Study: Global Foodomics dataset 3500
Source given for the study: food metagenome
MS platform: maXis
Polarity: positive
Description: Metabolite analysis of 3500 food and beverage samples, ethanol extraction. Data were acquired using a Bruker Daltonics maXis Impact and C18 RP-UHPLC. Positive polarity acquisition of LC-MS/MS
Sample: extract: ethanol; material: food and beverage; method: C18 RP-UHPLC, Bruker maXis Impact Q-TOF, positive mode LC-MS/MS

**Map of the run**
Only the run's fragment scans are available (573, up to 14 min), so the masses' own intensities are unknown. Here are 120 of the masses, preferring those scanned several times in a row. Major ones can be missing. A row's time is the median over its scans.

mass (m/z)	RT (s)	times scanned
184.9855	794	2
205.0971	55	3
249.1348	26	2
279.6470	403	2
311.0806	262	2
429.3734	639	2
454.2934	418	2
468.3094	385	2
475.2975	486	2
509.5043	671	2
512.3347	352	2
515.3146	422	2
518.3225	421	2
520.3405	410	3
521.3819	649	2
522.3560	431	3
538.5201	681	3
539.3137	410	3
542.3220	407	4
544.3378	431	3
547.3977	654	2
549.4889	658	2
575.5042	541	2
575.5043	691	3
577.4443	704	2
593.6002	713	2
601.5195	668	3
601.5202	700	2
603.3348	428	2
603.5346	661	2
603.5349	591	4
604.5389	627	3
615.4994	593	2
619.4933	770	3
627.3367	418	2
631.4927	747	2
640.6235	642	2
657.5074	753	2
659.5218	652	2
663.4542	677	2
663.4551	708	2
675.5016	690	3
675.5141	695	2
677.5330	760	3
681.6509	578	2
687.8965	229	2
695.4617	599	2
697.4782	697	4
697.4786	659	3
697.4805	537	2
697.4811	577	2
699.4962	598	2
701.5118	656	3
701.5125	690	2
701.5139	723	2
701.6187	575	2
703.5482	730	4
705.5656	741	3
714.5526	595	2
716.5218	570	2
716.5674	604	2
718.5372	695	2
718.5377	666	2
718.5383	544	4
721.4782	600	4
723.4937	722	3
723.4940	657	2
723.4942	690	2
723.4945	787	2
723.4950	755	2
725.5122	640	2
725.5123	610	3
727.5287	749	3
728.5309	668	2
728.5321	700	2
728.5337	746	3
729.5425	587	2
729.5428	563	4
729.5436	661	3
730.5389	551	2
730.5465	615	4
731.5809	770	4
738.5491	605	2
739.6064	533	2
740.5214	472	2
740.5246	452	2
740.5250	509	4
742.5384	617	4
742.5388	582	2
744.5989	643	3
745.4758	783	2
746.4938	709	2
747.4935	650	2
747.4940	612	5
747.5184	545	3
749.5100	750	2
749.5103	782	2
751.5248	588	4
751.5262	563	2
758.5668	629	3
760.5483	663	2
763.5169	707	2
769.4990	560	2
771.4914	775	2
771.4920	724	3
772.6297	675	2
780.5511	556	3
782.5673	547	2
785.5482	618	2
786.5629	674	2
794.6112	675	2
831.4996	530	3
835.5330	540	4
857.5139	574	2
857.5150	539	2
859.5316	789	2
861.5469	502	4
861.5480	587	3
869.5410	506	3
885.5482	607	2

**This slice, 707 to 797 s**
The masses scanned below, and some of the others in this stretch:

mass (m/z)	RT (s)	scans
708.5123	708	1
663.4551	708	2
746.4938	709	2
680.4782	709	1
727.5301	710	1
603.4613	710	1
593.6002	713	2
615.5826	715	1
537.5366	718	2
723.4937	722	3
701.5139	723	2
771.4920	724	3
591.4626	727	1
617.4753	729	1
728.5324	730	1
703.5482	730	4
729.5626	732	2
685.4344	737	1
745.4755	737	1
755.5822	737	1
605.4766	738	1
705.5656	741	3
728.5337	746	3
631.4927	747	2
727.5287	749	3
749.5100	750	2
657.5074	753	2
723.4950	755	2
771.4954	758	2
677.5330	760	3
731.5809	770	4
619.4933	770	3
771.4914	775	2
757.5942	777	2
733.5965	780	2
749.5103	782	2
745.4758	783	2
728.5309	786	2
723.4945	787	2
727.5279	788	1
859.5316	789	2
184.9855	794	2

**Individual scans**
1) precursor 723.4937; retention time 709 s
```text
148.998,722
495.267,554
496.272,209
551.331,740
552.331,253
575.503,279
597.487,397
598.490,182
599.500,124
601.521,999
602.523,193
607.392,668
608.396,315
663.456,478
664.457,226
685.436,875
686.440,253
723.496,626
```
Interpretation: Tentative composition C39H73NaO8P+. This scan alone may not settle the call.

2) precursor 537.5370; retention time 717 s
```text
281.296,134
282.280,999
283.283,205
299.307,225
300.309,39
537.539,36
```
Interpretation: [M+H]+ of C34H68N2O2; a weak lead is N-[2-(hexadecanoylamino)ethyl]hexadecanamide, CCCCCCCCCCCCCCCC(=O)NCCNC(=O)CCCCCCCCCCCCCCC or something close to it.
Fragment ions:
m/z 537.539 C34H69N2O2+ (precursor)
m/z 299.307 C18H39N2O+
m/z 282.280 C18H36NO+
m/z 281.296 C18H37N2+

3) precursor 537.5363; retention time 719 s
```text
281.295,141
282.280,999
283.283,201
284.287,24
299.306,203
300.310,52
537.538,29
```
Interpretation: [M+H]+ of C34H68N2O2; a weak lead is N-[2-(hexadecanoylamino)ethyl]hexadecanamide, CCCCCCCCCCCCCCCC(=O)NCCNC(=O)CCCCCCCCCCCCCCC or something close to it.
Fragment ions:
m/z 537.538 C34H69N2O2+ (precursor)
m/z 299.306 C18H39N2O+
m/z 282.280 C18H36NO+
m/z 281.295 C18H37N2+

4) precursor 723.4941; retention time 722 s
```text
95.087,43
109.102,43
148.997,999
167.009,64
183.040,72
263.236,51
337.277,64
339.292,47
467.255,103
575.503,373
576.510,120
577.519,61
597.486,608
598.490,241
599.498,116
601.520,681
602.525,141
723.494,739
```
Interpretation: C39H73NaO8P+; most likely C39H73O8P as [M+Na]+. No structure assigned. This scan alone may not settle the call.
Fragment ions:
m/z 723.494 C39H73NaO8P+ (precursor)
m/z 601.520 C37H70NaO4+
m/z 467.255 C23H41NaO6P+
m/z 167.009 C2H9NaO5P+
m/z 148.997 C2H7NaO4P+
m/z 109.102 C8H13+
Chance of each structure for C39H73O8P [M+Na]+:
1-palmitoyl-2-linoleoyl-glycero-3-phosphoethanol, CCCCCC=CCC=CCCCCCCCC(=O)OC(COC(=O)CCCCCCCCCCCCCCC)COP(=O)(O)OCC 13%
CCCCCC=CCC=CCCCCCCCC(=O)OC(COC(=O)C(C)CCCCCCCCCCCCC)COP(=O)(O)OCC 6%
CCCC=CCC=CCCCCCCCC(=O)OC(COC(=O)CCCCCCCCCCCCCCCCC)COP(=O)(O)OCC 4%
CCCCC=CCC=CCCCCCCCC(=O)OC(COC(=O)CCCCCCCCCCCCCCCC)COP(=O)(O)OCC 4%
none of these 73%

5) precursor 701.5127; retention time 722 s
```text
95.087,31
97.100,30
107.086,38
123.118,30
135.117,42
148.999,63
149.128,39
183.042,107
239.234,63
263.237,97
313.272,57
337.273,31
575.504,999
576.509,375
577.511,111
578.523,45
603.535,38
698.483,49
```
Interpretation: Elutes with scan 4, and together they fit one molecule, C39H73O8P, as [M+Na]+ there and [M+H]+ here. [M+H]+ of C39H73O8P; a weak lead is 1-palmitoyl-2-linoleoyl-glycero-3-phosphoethanol, CCCCCC=CCC=CCCCCCCCC(=O)OC(COC(=O)CCCCCCCCCCCCCCC)COP(=O)(O)OCC or something close to it.
Fragment ions:
m/z 575.504 C37H67O4+
m/z 263.237 C18H31O+
m/z 183.042 C5H12O5P+
m/z 135.117 C10H15+

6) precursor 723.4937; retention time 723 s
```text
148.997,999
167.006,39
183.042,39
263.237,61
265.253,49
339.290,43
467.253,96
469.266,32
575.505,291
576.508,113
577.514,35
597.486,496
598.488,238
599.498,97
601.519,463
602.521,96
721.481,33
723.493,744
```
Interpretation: Appears at about the same time as scan 5, and the two masses fit one molecule, C39H73O8P, as [M+H]+ there and [M+Na]+ here. The ion is then C39H73NaO8P+.
Fragment ions:
m/z 723.493 C39H73NaO8P+ (precursor)
m/z 601.519 C37H70NaO4+
m/z 575.505 C37H67O4+
m/z 467.253 C23H41NaO6P+
m/z 339.290 C21H39O3+
m/z 265.253 C18H33O+
m/z 263.237 C18H31O+
m/z 148.997 C2H7NaO4P+

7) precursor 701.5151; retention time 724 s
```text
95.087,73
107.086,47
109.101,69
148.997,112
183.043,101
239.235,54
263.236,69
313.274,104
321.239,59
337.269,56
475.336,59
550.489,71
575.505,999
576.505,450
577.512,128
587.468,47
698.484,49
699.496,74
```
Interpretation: Appears at about the same time as scan 4, and the two masses fit one molecule, C39H73O8P, as [M+Na]+ there and [M+H]+ here. [M+H]+ of C39H73O8P; a weak lead is 1-palmitoyl-2-linoleoyl-glycero-3-phosphoethanol, CCCCCC=CCC=CCCCCCCCC(=O)OC(COC(=O)CCCCCCCCCCCCCCC)COP(=O)(O)OCC or something close to it.
Fragment ions:
m/z 587.468 C37H63O5+
m/z 575.505 C37H67O4+
m/z 313.274 C19H37O3+
m/z 183.043 C5H12O5P+
m/z 109.101 C8H13+
m/z 107.086 C8H11+

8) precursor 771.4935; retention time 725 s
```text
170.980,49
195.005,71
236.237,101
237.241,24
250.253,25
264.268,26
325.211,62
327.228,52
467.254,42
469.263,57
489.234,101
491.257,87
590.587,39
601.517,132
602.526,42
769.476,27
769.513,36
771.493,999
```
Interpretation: Tentative composition C43H73NaO8P+. This ion alone may not settle the call.

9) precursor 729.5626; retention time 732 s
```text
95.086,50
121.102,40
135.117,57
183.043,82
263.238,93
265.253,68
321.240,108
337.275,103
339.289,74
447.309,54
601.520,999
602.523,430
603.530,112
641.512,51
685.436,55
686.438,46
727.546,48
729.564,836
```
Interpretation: Tentative composition C43H78NaO7+.
Fragment ions:
m/z 729.564 C43H78NaO7+ (precursor)
m/z 641.512 C39H70NaO5+ loss of C4H8O2
m/z 601.520 C39H69O4+
m/z 447.309 C25H44NaO5+
m/z 339.289 C19H40NaO3+
m/z 337.275 C21H37O3+
m/z 321.240 C18H34NaO3+
m/z 265.253 C18H33O+
m/z 263.238 C18H31O+
m/z 135.117 C10H15+
m/z 121.102 C9H13+
m/z 95.086 C7H11+

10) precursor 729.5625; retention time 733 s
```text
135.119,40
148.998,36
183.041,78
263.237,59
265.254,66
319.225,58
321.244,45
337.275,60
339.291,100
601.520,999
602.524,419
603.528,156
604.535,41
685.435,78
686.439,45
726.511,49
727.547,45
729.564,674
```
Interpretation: Tentative composition C43H78NaO7+.
Fragment ions:
m/z 729.564 C43H78NaO7+ (precursor)
m/z 339.291 C21H39O3+
m/z 337.275 C21H37O3+
m/z 321.244 C20H33O3+
m/z 319.225 C18H32NaO3+
m/z 265.254 C18H33O+
m/z 263.237 C18H31O+

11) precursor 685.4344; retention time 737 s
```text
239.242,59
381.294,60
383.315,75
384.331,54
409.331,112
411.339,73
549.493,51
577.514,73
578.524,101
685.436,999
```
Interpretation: Likely siloxane background ion. This scan alone may not settle the call.

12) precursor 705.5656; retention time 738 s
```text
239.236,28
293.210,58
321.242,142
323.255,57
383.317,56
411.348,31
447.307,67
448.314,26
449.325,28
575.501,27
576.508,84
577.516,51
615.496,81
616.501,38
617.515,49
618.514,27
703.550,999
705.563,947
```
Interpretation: Tentative composition C41H78NaO7+. This scan alone may not settle the call.

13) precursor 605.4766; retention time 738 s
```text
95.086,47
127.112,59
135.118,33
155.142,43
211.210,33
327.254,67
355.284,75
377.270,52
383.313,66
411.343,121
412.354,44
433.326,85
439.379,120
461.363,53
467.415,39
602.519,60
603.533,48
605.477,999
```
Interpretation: Composition C35H66NaO6+; not identified further.
Fragment ions:
m/z 605.477 C35H66NaO6+ (precursor)
m/z 461.363 C27H50NaO4+
m/z 439.379 C27H51O4+
m/z 383.313 C21H44NaO4+
m/z 355.284 C21H39O4+
m/z 327.254 C19H35O4+
m/z 135.118 C10H15+
m/z 127.112 C8H15O+
m/z 95.086 C7H11+

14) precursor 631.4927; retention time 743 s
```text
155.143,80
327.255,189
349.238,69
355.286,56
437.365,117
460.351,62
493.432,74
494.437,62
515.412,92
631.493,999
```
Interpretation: Tentative composition C37H68NaO6+.

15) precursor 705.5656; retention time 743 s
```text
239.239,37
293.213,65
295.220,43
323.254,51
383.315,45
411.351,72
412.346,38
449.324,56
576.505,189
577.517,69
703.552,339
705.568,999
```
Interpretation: Tentative composition C41H78NaO7+. This scan alone may not settle the call.

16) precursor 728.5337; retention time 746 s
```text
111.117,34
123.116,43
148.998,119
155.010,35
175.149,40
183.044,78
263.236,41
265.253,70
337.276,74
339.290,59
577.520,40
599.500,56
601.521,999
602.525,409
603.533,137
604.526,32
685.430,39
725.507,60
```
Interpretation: Tentative composition C41H76O8P+. What was isolated is the M+1 isotope of that ion.

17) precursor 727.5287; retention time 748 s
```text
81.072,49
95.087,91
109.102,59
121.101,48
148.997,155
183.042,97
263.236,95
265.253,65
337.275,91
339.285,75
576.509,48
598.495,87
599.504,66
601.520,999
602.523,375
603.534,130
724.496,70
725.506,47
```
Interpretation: [M+H]+ of C41H75O8P; a weak lead is CCCCCC=CCC=CCCCCCCCC(=O)OC(COC(=O)CCCCCCCC=CCCCCCCCC)COP(=O)(O)OCC or something close to it.
Fragment ions:
m/z 601.520 C39H69O4+
m/z 599.504 C39H67O4+
m/z 337.275 C21H37O3+
m/z 265.253 C18H33O+
m/z 183.042 C5H12O5P+
m/z 121.101 C9H13+
m/z 95.087 C7H11+

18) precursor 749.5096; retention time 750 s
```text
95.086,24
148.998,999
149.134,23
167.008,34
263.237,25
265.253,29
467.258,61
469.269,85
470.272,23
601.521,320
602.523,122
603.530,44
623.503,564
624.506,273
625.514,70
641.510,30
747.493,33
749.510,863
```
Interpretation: Elutes with scan 17, and the two masses fit one molecule, C41H75O8P, as [M+H]+ there and [M+Na]+ here. The ion is then C41H75NaO8P+.
Fragment ions:
m/z 749.510 C41H75NaO8P+ (precursor)
m/z 601.521 C39H69O4+
m/z 469.269 C23H43NaO6P+
m/z 467.258 C25H40O6P+
m/z 148.998 C2H7NaO4P+

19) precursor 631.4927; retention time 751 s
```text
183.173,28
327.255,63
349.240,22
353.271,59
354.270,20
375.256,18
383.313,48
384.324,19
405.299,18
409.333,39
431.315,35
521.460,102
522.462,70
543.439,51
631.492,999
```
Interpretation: Tentative composition C37H68NaO6+. This scan alone may not settle the call.
Fragment ions:
m/z 631.492 C37H68NaO6+ (precursor)
m/z 543.439 C33H60NaO4+ loss of C4H8O2
m/z 431.315 C25H44NaO4+
m/z 409.333 C25H45O4+
m/z 405.299 C23H42NaO4+
m/z 383.313 C21H44NaO4+
m/z 353.271 C21H37O4+

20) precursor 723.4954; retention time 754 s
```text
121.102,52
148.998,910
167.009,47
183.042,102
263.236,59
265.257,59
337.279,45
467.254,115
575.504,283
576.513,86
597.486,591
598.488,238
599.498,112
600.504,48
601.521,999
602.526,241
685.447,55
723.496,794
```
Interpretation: Tentative composition C39H73NaO8P+. Class: Glycerophospholipids.
Fragment ions:
m/z 723.496 C39H73NaO8P+ (precursor)
m/z 467.254 C23H41NaO6P+
m/z 263.236 C16H32NaO+
m/z 167.009 C2H9NaO5P+
m/z 148.998 C2H7NaO4P+
m/z 121.102 C9H13+

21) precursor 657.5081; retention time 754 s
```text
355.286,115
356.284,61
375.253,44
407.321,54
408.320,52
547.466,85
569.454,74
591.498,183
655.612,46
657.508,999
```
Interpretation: C39H70NaO6+; most likely C39H70O6 as [M+Na]+. No structure assigned.
Fragment ions:
m/z 657.508 C39H70NaO6+ (precursor)
m/z 569.454 C35H62NaO4+ loss of C4H8O2
m/z 375.253 C23H35O4+
m/z 355.286 C21H39O4+

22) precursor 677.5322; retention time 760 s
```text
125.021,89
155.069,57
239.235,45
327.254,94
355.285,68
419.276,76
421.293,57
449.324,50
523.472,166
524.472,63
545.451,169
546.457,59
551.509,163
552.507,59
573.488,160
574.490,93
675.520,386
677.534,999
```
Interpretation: Tentative composition C39H74NaO7+.

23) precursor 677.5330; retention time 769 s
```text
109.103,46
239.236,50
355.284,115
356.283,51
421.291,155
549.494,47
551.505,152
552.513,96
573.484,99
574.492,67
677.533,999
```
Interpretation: Tentative composition C39H74NaO7+. This scan alone may not settle the call.

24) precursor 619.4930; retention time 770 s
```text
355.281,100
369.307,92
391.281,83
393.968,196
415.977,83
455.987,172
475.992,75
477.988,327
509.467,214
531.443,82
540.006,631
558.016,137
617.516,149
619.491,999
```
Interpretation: Composition C36H68NaO6+; not identified further. Much of the strong signal is not assigned to this ion.

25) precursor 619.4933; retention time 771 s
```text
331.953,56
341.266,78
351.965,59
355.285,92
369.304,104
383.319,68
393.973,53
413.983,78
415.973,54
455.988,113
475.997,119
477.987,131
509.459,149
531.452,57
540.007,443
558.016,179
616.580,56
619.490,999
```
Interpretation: Composition C36H68NaO6+; not identified further.

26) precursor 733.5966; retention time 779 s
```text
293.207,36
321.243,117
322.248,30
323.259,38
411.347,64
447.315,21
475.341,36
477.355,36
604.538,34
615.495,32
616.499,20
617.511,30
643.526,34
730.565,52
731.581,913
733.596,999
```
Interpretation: Tentative composition C45H81O7+. This ion alone may not settle the call.

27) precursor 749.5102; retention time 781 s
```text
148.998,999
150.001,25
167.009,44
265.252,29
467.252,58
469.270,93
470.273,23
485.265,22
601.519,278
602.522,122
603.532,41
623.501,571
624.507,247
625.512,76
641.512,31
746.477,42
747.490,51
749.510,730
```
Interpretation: C41H75NaO8P+; most likely C41H75O8P as [M+Na]+. No structure assigned.
Fragment ions:
m/z 749.510 C41H75NaO8P+ (precursor)
m/z 603.532 C37H72NaO4+
m/z 469.270 C23H43NaO6P+
m/z 167.009 C2H9NaO5P+
m/z 148.998 C2H7NaO4P+

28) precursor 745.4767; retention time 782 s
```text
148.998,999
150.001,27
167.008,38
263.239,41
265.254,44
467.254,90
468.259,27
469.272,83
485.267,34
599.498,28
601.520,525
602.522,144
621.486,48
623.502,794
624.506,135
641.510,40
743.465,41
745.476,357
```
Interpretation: C41H71NaO8P+; most likely C41H71O8P as [M+Na]+. No structure assigned. This scan alone may not settle the call.
Fragment ions:
m/z 745.476 C41H71NaO8P+ (precursor)
m/z 623.502 C39H68NaO4+
m/z 621.486 C39H66NaO4+
m/z 601.520 C39H69O4+
m/z 469.272 C25H42O6P+
m/z 467.254 C23H41NaO6P+
m/z 265.254 C18H33O+
m/z 148.998 C2H7NaO4P+

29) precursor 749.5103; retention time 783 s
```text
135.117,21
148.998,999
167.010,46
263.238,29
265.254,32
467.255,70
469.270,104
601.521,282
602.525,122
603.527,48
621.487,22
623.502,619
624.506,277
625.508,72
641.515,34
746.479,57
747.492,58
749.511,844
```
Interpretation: C41H75NaO8P+; most likely C41H75O8P as [M+Na]+. No structure assigned.
Fragment ions:
m/z 749.511 C41H75NaO8P+ (precursor)
m/z 601.521 C39H69O4+
m/z 469.270 C23H43NaO6P+
m/z 148.998 C2H7NaO4P+

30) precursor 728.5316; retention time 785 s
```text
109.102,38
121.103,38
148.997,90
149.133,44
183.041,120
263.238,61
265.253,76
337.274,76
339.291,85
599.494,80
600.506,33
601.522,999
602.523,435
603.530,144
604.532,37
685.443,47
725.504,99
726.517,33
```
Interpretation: [M+H]+ of C41H75O8P; a weak lead is CCCCCC=CCC=CCCCCCCCC(=O)OC(COC(=O)CCCCCCCC=CCCCCCCCC)COP(=O)(O)OCC or something close to it. What was isolated is the M+1 isotope of that ion.

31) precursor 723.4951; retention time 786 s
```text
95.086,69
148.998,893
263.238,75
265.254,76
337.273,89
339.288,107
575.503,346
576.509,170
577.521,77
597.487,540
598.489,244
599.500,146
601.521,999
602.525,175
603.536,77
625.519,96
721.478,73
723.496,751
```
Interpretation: Appears at about the same time as scan 28, and the two masses fit one molecule, C41H71O8P, as [M+Na]+ there and [M+H]+ here. From this scan alone: Tentative composition C39H73NaO8P+. Class: Glycerophospholipids.
Fragment ions:
m/z 723.496 C39H73NaO8P+ (precursor)
m/z 625.519 C39H70NaO4+ loss of H3PO4
m/z 577.521 C37H69O4+
m/z 339.288 C19H40NaO3+
m/z 337.273 C21H37O3+
m/z 265.254 C18H33O+
m/z 263.238 C18H31O+
m/z 148.998 C2H7NaO4P+
m/z 95.086 C7H11+

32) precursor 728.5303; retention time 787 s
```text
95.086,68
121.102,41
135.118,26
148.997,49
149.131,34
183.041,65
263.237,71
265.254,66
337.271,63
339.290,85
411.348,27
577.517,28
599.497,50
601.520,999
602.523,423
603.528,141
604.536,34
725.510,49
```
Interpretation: [M+H]+ of C41H75O8P; a weak lead is CCCCCC=CCC=CCCCCCCCC(=O)OC(COC(=O)CCCCCCCC=CCCCCCCCC)COP(=O)(O)OCC or something close to it. What was isolated is the M+1 isotope of that ion.

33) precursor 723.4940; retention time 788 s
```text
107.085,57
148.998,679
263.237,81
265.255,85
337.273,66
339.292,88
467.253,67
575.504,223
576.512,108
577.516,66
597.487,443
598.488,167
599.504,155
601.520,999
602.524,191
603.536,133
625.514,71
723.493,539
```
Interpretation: Elutes with scan 28, and together they fit one molecule, C41H71O8P, as [M+Na]+ there and [M+H]+ here. From this scan alone: Tentative composition C39H73NaO8P+.
Fragment ions:
m/z 723.493 C39H73NaO8P+ (precursor)
m/z 599.504 C37H68NaO4+
m/z 576.512 C37H68O4+•
m/z 467.253 C23H41NaO6P+
m/z 337.273 C19H38NaO3+
m/z 263.237 C18H31O+
m/z 148.998 C2H7NaO4P+
m/z 107.085 C8H11+

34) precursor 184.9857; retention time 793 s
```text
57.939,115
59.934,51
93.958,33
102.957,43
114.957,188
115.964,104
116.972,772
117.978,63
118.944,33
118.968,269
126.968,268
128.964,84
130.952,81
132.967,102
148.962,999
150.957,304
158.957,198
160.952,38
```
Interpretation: Likely inorganic or metal-containing ion.

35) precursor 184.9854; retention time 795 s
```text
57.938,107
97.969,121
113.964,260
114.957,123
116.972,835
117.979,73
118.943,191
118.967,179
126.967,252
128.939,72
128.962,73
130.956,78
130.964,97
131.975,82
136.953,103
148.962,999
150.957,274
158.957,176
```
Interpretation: Likely inorganic or metal-containing ion.

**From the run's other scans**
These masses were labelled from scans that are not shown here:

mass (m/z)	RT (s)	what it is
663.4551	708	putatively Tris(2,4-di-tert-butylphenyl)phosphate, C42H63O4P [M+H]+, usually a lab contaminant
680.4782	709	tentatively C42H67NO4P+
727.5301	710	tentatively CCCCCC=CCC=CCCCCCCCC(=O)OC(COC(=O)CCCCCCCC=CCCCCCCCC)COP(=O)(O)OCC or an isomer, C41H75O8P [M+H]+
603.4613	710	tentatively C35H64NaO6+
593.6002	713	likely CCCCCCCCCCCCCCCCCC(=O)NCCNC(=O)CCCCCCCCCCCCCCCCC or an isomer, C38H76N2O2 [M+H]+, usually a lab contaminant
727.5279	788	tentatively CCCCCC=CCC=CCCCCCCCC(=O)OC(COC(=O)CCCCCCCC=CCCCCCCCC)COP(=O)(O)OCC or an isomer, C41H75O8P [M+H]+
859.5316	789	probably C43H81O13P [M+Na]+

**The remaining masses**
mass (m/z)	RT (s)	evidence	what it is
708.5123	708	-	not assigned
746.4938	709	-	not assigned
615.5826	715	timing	probably [M+Na]+ of the molecule that gives 593.6002 (C38H76N2O2), usually a lab contaminant
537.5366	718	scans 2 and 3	tentatively N-[2-(hexadecanoylamino)ethyl]hexadecanamide or an isomer, C34H68N2O2 [M+H]+, usually a lab contaminant
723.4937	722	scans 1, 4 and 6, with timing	probably [M+Na]+ of the molecule that gives 701.5139 (C39H73O8P)
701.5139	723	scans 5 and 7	tentatively 1-palmitoyl-2-linoleoyl-glycero-3-phosphoethanol or an isomer, C39H73O8P [M+H]+
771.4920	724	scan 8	tentatively C43H73NaO8P+
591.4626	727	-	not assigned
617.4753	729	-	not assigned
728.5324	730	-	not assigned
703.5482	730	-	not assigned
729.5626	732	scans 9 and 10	tentatively C43H78NaO7+
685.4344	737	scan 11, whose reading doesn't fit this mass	not assigned
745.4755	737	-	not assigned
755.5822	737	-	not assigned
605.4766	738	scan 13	C35H66NaO6+
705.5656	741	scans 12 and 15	tentatively C41H78NaO7+
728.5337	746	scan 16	perhaps an isotope peak of C41H76O8P+
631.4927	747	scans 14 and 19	tentatively C37H68NaO6+
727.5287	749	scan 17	tentatively CCCCCC=CCC=CCCCCCCCC(=O)OC(COC(=O)CCCCCCCC=CCCCCCCCC)COP(=O)(O)OCC or an isomer, C41H75O8P [M+H]+
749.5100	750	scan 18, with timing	probably [M+Na]+ of the molecule that gives 727.5287 (C41H75O8P)
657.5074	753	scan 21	probably C39H70O6 [M+Na]+
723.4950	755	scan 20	tentatively C39H73NaO8P+
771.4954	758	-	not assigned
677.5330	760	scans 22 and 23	tentatively C39H74NaO7+
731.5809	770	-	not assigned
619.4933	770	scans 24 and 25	probably C36H68NaO6+ (the spectrum may be mixed)
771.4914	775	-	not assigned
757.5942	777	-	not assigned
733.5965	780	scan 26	tentatively C45H81O7+
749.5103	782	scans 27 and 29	probably C41H75O8P [M+Na]+
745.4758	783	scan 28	probably C41H71O8P [M+Na]+
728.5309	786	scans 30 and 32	perhaps an isotope peak of C41H76O8P+
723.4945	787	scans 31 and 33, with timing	tentatively C39H73NaO8P+, though it may just be [M+H]+ of the molecule that gives 745.4758 (C41H71O8P)
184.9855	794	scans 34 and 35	probably an inorganic or metal-containing ion

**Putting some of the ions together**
- At 713 s, 2 masses probably come from one molecule, likely CCCCCCCCCCCCCCCCCC(=O)NCCNC(=O)CCCCCCCCCCCCCCCCC or an isomer (C38H76N2O2), usually a lab contaminant: 593.6002 [M+H]+ and 615.5826 [M+Na]+.
- At 723 s, 2 masses probably come from one molecule, tentatively 1-palmitoyl-2-linoleoyl-glycero-3-phosphoethanol or an isomer (C39H73O8P): 701.5139 [M+H]+ and 723.4937 [M+Na]+.
- At 749 s, 2 masses probably come from one molecule, tentatively CCCCCC=CCC=CCCCCCCCC(=O)OC(COC(=O)CCCCCCCC=CCCCCCCCC)COP(=O)(O)OCC or an isomer (C41H75O8P): 727.5287 [M+H]+ and 749.5100 [M+Na]+.